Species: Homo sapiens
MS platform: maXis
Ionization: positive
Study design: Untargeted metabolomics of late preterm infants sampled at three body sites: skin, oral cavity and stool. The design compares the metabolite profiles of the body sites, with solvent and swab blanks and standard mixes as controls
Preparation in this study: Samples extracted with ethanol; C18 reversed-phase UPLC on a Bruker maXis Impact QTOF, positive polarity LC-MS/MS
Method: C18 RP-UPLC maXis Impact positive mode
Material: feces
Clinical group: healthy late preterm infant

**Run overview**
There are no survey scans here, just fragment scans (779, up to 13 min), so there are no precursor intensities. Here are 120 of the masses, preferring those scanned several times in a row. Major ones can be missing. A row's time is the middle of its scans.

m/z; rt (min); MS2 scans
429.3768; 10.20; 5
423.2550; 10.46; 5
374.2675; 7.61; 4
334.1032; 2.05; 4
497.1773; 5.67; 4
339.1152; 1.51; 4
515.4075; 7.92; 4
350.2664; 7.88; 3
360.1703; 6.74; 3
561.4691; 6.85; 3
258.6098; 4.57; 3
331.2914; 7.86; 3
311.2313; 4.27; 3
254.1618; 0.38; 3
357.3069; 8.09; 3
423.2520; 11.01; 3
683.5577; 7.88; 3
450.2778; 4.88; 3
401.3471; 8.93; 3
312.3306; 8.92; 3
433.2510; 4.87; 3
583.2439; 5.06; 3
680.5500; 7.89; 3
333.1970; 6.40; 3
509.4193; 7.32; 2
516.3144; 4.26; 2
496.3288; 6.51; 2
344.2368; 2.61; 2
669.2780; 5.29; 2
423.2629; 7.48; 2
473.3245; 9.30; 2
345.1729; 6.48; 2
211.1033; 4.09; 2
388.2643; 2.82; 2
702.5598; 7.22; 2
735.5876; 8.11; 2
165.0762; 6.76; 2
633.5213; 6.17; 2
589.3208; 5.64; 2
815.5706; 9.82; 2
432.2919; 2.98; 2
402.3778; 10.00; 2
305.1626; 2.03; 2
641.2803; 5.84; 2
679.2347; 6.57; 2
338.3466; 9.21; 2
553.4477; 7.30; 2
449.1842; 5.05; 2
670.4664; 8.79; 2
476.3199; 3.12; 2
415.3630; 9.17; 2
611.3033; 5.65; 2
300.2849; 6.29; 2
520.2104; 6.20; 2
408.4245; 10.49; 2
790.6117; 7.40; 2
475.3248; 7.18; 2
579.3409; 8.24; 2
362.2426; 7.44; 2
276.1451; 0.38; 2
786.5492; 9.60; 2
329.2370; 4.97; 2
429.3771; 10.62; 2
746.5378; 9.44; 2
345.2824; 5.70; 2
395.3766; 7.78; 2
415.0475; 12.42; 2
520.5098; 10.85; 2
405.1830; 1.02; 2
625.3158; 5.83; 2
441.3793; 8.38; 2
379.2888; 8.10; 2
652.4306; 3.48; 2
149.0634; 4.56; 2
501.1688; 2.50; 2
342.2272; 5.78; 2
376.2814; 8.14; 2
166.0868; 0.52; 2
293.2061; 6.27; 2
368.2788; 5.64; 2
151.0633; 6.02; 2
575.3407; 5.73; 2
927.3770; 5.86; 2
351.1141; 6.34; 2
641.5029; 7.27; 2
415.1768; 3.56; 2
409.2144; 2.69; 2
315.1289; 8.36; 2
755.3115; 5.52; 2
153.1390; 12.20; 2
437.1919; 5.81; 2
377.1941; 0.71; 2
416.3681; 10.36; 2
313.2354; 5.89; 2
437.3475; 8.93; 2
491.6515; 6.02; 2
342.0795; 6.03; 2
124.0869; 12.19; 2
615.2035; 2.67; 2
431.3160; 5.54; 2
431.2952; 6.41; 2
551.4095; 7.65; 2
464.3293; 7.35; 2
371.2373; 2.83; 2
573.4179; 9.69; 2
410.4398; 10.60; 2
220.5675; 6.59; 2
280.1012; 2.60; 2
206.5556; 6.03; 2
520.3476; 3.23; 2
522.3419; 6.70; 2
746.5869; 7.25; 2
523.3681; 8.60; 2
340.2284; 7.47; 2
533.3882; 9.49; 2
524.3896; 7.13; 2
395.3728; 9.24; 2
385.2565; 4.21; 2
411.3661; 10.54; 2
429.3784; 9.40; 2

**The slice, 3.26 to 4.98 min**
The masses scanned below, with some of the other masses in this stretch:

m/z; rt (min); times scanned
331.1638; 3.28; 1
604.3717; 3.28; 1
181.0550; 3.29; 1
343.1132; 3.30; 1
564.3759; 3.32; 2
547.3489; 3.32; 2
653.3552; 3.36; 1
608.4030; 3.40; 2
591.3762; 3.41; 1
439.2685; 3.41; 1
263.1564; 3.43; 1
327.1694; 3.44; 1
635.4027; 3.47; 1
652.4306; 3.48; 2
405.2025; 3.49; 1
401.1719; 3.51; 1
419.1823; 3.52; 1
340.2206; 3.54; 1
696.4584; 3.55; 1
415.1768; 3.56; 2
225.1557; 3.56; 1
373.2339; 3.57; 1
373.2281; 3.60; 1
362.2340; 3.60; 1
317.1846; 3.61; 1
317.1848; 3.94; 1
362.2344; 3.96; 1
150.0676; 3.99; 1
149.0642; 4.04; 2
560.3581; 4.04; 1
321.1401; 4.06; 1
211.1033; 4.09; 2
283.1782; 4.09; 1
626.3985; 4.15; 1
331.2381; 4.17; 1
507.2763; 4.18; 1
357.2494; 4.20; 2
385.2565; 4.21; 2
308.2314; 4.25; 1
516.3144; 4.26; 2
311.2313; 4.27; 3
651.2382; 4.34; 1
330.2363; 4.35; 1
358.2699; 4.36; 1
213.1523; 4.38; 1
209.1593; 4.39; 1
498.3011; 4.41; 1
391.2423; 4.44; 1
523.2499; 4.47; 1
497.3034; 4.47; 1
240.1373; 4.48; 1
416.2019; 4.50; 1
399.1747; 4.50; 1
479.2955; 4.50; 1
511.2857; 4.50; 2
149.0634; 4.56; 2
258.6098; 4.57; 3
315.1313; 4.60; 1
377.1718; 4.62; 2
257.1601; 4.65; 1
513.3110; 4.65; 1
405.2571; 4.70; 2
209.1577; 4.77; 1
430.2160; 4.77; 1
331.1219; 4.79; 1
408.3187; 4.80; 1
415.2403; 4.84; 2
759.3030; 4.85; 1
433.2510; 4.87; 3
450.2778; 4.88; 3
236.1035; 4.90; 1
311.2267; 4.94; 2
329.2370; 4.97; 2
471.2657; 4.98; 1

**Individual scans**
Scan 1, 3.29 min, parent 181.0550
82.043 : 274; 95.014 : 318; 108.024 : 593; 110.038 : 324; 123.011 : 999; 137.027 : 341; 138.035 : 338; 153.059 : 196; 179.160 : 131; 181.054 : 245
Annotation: Probably not a sample metabolite as such: calcium adduct ion, CaC6H11N3O+. Confidence 0.56.

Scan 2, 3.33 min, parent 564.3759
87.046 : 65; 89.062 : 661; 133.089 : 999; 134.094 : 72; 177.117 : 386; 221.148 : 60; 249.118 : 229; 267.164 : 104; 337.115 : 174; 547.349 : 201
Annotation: Neutral losses: NH3 to 547.349. Fragments with one fitting formula: 87.046 C4H7O2+. No formula scored well. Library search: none.

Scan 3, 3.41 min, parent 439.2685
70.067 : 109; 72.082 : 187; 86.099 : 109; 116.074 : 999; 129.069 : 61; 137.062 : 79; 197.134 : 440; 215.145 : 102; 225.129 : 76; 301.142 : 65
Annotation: Fragments with one fitting formula: 72.082 C4H10N+, 70.067 C4H8N+. No formula scored well. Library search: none.

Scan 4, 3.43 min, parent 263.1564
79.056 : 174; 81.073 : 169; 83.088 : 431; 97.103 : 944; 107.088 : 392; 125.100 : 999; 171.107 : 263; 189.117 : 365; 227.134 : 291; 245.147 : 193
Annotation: Neutral losses: H2O to 245.147, 2 H2O to 227.134. No formula scored well. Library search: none.

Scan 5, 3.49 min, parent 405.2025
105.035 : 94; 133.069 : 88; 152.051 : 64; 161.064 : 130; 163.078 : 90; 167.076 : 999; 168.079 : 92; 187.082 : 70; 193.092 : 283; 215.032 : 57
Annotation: Ion formula probably C21H29N2O6+. Another ion of the same compound would help confirm this. Much of the strong signal is not assigned to this ion.

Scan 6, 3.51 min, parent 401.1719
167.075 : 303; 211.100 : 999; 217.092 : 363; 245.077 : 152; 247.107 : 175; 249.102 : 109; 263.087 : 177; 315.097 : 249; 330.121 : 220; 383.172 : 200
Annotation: Formula candidates: C21H25N2O6+ 0.26. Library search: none.

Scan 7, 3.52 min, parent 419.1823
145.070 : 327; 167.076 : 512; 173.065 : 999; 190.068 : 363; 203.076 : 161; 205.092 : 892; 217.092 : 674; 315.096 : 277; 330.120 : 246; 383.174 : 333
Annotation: Formula candidates: C22H25F2N2O4+ 0.51; C22H28FN2O3S+ 0.45. The first would be C22H24F2N2O4 as [M+H]+. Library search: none.

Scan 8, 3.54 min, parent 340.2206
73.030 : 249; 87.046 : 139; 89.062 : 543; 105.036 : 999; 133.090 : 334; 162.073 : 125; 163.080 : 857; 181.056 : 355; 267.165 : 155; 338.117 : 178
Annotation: Fragments with one fitting formula: 89.062 C4H9O2+, 73.030 C3H5O2+. Commonly read as 89.062 (polyethylene glycol unit), though other structures fit. No formula scored well. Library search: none.

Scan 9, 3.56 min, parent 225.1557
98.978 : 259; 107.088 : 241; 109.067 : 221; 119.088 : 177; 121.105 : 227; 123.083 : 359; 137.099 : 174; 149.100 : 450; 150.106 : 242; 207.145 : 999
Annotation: Neutral losses: H2O to 207.145. No formula scored well. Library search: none.

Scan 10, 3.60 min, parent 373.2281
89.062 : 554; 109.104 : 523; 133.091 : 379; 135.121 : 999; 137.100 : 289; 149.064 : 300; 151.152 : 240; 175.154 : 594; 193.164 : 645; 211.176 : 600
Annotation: Neutral losses: C6H10O5 to 211.176, C6H12O6 to 193.164. No formula scored well. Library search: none.

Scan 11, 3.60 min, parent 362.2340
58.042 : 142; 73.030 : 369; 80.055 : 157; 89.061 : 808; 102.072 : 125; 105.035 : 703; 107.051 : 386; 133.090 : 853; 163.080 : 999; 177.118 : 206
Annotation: Fragments with one fitting formula: 89.061 C4H9O2+, 73.030 C3H5O2+. Commonly read as 89.061 (polyethylene glycol unit), though other structures fit. Formula candidates: C18H36NO4S+ 0.09. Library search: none.

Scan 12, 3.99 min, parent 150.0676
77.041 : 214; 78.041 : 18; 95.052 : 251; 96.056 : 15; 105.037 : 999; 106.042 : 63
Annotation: Ion formula probably C7H8N3O+. A better scan would help confirm this. Much of the strong signal is not assigned to this ion.

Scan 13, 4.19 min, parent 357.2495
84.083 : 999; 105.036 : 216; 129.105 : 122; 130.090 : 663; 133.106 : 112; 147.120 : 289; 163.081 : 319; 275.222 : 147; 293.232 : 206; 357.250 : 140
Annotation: Neutral losses: CH2O2 + H2O to 293.232. No formula scored well. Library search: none.

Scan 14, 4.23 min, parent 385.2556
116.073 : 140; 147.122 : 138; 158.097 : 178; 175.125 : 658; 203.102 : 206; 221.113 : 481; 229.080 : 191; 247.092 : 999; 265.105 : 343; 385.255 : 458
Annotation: Ion C17H33N6O4+, likely [M+H]+ of C17H32N6O4; structure open. A better scan would help confirm this. Confidence 0.72.
Annotated peaks: 385.255 precursor; 175.125 C11H15N2+; 158.097 C11H12N+; 147.122 C5H15N4O+

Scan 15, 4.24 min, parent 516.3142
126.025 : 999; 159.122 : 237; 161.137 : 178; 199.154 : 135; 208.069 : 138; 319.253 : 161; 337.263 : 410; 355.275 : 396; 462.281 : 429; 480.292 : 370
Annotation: Neutral losses: 2 H2O to 480.292, 3 H2O to 462.281. No formula scored well. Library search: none.

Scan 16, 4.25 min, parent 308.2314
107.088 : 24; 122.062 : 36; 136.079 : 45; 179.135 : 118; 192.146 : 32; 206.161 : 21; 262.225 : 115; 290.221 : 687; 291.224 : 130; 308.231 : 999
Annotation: Neutral losses: H2O to 290.221, CH2O2 to 262.225. Formula candidates: C17H30N3O2+ 0.34. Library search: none.

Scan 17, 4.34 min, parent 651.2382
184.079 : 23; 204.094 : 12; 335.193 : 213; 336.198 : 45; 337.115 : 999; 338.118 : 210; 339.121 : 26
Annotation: Ion formula probably C34H36N4NaO8+. Confidence 0.64.

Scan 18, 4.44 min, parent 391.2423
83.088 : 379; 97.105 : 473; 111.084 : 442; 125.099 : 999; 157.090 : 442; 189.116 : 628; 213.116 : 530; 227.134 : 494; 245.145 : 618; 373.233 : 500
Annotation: Ion formula probably C21H36NaO5+. Another ion of the same compound would help confirm this. Much of the strong signal is not assigned to this ion.

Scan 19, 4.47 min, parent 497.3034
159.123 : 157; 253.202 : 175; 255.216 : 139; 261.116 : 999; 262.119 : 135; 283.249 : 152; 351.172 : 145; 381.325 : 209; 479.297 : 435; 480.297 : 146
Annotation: Neutral losses: H2O to 479.297. Formula candidates: C26H45N2O5S+ 0.40. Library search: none.

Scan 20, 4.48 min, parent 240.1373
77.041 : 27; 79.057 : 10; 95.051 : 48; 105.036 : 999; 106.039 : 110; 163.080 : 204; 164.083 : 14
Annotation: Formula candidates: C8H22N3O3S+ 0.39. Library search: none.

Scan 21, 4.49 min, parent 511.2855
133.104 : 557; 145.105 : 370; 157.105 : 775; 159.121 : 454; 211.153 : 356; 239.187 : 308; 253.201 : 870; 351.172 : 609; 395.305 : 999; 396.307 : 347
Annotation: Formula candidates: C26H43N2O6S+ 0.10. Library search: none.

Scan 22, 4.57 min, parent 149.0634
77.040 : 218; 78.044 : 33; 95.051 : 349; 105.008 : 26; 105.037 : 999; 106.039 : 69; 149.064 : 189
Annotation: Formula candidates: C6H13O2S+ 0.69. If C6H13O2S+: fragment formulas: 105.037 C4H9OS+, 95.051 C6H7O+, 77.040 C6H5+. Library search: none.

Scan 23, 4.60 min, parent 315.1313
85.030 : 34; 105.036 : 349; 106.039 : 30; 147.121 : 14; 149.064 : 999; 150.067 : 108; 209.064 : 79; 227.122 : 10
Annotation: Ion formula probably C17H19N2O4+. A better scan would help confirm this. Much of the strong signal is not assigned to this ion.

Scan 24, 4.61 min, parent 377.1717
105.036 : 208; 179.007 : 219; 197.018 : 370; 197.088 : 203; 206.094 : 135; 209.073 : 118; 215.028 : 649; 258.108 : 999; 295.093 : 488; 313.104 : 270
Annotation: Ion formula probably C19H30KO5+. Another ion of the same compound would help confirm this. Much of the strong signal is not assigned to this ion.

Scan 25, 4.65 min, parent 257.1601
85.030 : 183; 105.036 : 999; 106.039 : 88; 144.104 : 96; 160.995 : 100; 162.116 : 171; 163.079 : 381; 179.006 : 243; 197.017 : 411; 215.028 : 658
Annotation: Fragments with one fitting formula: 144.104 C7H14NO2+, 85.030 C4H5O2+. No formula scored well. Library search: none.

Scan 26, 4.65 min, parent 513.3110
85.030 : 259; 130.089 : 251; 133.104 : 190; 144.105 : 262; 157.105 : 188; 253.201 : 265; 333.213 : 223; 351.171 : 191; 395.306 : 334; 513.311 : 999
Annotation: Fragments with one fitting formula: 85.030 C4H5O2+. No formula scored well. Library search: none.

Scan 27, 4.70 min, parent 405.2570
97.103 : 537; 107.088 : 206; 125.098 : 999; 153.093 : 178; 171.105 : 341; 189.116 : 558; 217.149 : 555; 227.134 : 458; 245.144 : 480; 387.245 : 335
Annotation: Neutral losses: H2O to 387.245. Fragments with one fitting formula: 125.098 C8H13O+, 107.088 C8H11+, 97.103 C7H13+. No formula scored well. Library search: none.

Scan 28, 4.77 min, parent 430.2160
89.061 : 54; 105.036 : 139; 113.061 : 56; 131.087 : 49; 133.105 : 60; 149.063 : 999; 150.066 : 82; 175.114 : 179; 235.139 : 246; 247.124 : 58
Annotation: Fragments with one fitting formula: 89.061 C4H9O2+. Formula candidates: C23H32N3O3S+ 0.25. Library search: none.

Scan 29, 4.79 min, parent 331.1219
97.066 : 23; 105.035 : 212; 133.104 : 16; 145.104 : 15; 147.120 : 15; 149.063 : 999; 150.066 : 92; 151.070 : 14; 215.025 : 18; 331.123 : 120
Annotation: Ion formula probably C18H19O6+. A better scan would help confirm this. Much of the strong signal is not assigned to this ion.

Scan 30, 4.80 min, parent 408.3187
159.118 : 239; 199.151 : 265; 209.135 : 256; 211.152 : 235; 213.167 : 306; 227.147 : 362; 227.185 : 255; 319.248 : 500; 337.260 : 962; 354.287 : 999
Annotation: Neutral losses: 3 H2O to 354.287. No formula scored well. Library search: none.

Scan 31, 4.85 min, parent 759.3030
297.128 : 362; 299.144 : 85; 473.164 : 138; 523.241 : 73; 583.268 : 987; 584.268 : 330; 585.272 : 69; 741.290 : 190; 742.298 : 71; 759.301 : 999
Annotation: Neutral losses: H2O to 741.290, C6H8O6 to 583.268. Formula candidates: C42H47O13+ 0.60; C30H51N2O20+ 0.13. The first would be C42H46O13 as [M+H]+. If C42H47O13+: assigned ions: 741.290 C42H45O12+, 583.268 C36H39O7+, 299.144 C22H19O+, 297.128 C22H17O+. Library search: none.

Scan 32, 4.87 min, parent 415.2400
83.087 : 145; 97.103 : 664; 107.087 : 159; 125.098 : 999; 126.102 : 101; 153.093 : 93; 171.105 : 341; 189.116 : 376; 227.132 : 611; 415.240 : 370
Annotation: Fragments with one fitting formula: 125.098 C8H13O+, 107.087 C8H11+, 97.103 C7H13+, 83.087 C6H11+. Formula candidates: C15H35N4O9+ 0.08. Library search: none.

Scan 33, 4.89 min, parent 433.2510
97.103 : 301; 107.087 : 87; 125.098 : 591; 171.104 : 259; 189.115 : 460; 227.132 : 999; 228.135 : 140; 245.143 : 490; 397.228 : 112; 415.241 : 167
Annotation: Neutral losses: H2O to 415.241, 2 H2O to 397.228. Fragments with one fitting formula: 125.098 C8H13O+, 107.087 C8H11+, 97.103 C7H13+. No formula scored well. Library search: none.

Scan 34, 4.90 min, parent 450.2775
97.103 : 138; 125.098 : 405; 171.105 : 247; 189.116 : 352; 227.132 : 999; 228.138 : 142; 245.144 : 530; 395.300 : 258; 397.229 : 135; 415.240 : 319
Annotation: Neutral losses: H2O + NH3 to 415.240. Fragments with one fitting formula: 97.103 C7H13+. No formula scored well. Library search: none.

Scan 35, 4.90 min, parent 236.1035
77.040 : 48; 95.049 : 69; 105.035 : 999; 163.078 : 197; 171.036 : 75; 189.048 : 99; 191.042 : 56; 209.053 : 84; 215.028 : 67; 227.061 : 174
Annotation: Formula candidates: C11H14N3O3+ 0.14. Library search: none.

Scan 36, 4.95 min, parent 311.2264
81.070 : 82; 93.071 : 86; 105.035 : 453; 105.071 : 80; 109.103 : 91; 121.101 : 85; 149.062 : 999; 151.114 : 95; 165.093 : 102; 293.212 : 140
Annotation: Ion formula probably C18H31O4+. Much of the strong signal is not assigned to this ion.

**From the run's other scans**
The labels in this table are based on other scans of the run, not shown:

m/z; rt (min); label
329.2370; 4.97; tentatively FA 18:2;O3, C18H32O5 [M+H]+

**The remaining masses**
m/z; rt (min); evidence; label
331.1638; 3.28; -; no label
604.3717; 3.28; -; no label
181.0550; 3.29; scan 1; probably a calcium adduct ion
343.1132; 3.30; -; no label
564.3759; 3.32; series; probably a PEG-type polymer or detergent, one of a series with steps of C2H4O
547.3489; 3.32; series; probably a PEG-type polymer or detergent, one of a series with steps of C2H4O
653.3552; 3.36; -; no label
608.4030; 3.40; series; probably a PEG-type polymer or detergent, one of a series with steps of C2H4O
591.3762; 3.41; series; probably a PEG-type polymer or detergent, one of a series with steps of C2H4O
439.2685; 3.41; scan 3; no label
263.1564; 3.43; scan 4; no label
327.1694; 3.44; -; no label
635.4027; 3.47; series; probably a PEG-type polymer or detergent, one of a series with steps of C2H4O
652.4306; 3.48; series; probably a PEG-type polymer or detergent, one of a series with steps of C2H4O
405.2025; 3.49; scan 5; tentatively C21H29N2O6+ (the spectrum may be mixed)
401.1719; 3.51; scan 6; no label
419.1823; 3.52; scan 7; no label
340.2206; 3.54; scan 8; no label
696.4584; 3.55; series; probably a PEG-type polymer or detergent, one of a series with steps of C2H4O
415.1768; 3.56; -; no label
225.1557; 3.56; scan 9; no label
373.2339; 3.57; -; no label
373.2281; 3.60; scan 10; no label
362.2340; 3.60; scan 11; no label
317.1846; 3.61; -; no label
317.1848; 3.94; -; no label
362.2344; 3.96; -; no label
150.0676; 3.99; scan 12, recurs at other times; tentatively C7H8N3O+ (the spectrum may be mixed) (perhaps background, or a peak's tail)
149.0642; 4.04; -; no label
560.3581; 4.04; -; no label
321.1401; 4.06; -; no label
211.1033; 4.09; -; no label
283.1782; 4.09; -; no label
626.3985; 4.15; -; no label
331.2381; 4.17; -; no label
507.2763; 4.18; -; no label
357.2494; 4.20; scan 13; no label
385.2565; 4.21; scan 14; probably C17H32N6O4 [M+H]+
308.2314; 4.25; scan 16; no label
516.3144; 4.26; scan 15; no label
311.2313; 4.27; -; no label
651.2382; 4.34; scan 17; tentatively C34H36N4NaO8+
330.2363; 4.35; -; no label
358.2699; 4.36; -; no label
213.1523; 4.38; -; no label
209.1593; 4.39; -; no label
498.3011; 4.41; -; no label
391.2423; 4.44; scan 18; tentatively C21H36NaO5+ (the spectrum may be mixed)
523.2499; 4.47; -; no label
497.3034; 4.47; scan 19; no label
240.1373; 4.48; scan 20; no label
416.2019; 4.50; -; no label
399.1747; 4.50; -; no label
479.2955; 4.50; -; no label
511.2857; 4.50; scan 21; no label
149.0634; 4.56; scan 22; no label
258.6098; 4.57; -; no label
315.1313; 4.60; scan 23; tentatively C17H19N2O4+ (the spectrum may be mixed)
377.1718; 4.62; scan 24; tentatively C19H30KO5+ (the spectrum may be mixed)
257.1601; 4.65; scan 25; no label
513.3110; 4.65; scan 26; no label
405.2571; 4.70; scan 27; no label
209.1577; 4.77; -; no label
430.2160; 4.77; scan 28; no label
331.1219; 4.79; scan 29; tentatively C18H19O6+ (the spectrum may be mixed)
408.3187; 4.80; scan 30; no label
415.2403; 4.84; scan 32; no label
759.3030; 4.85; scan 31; no label
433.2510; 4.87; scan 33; no label
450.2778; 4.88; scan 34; no label
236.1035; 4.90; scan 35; no label
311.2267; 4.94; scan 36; tentatively C18H31O4+ (the spectrum may be mixed)
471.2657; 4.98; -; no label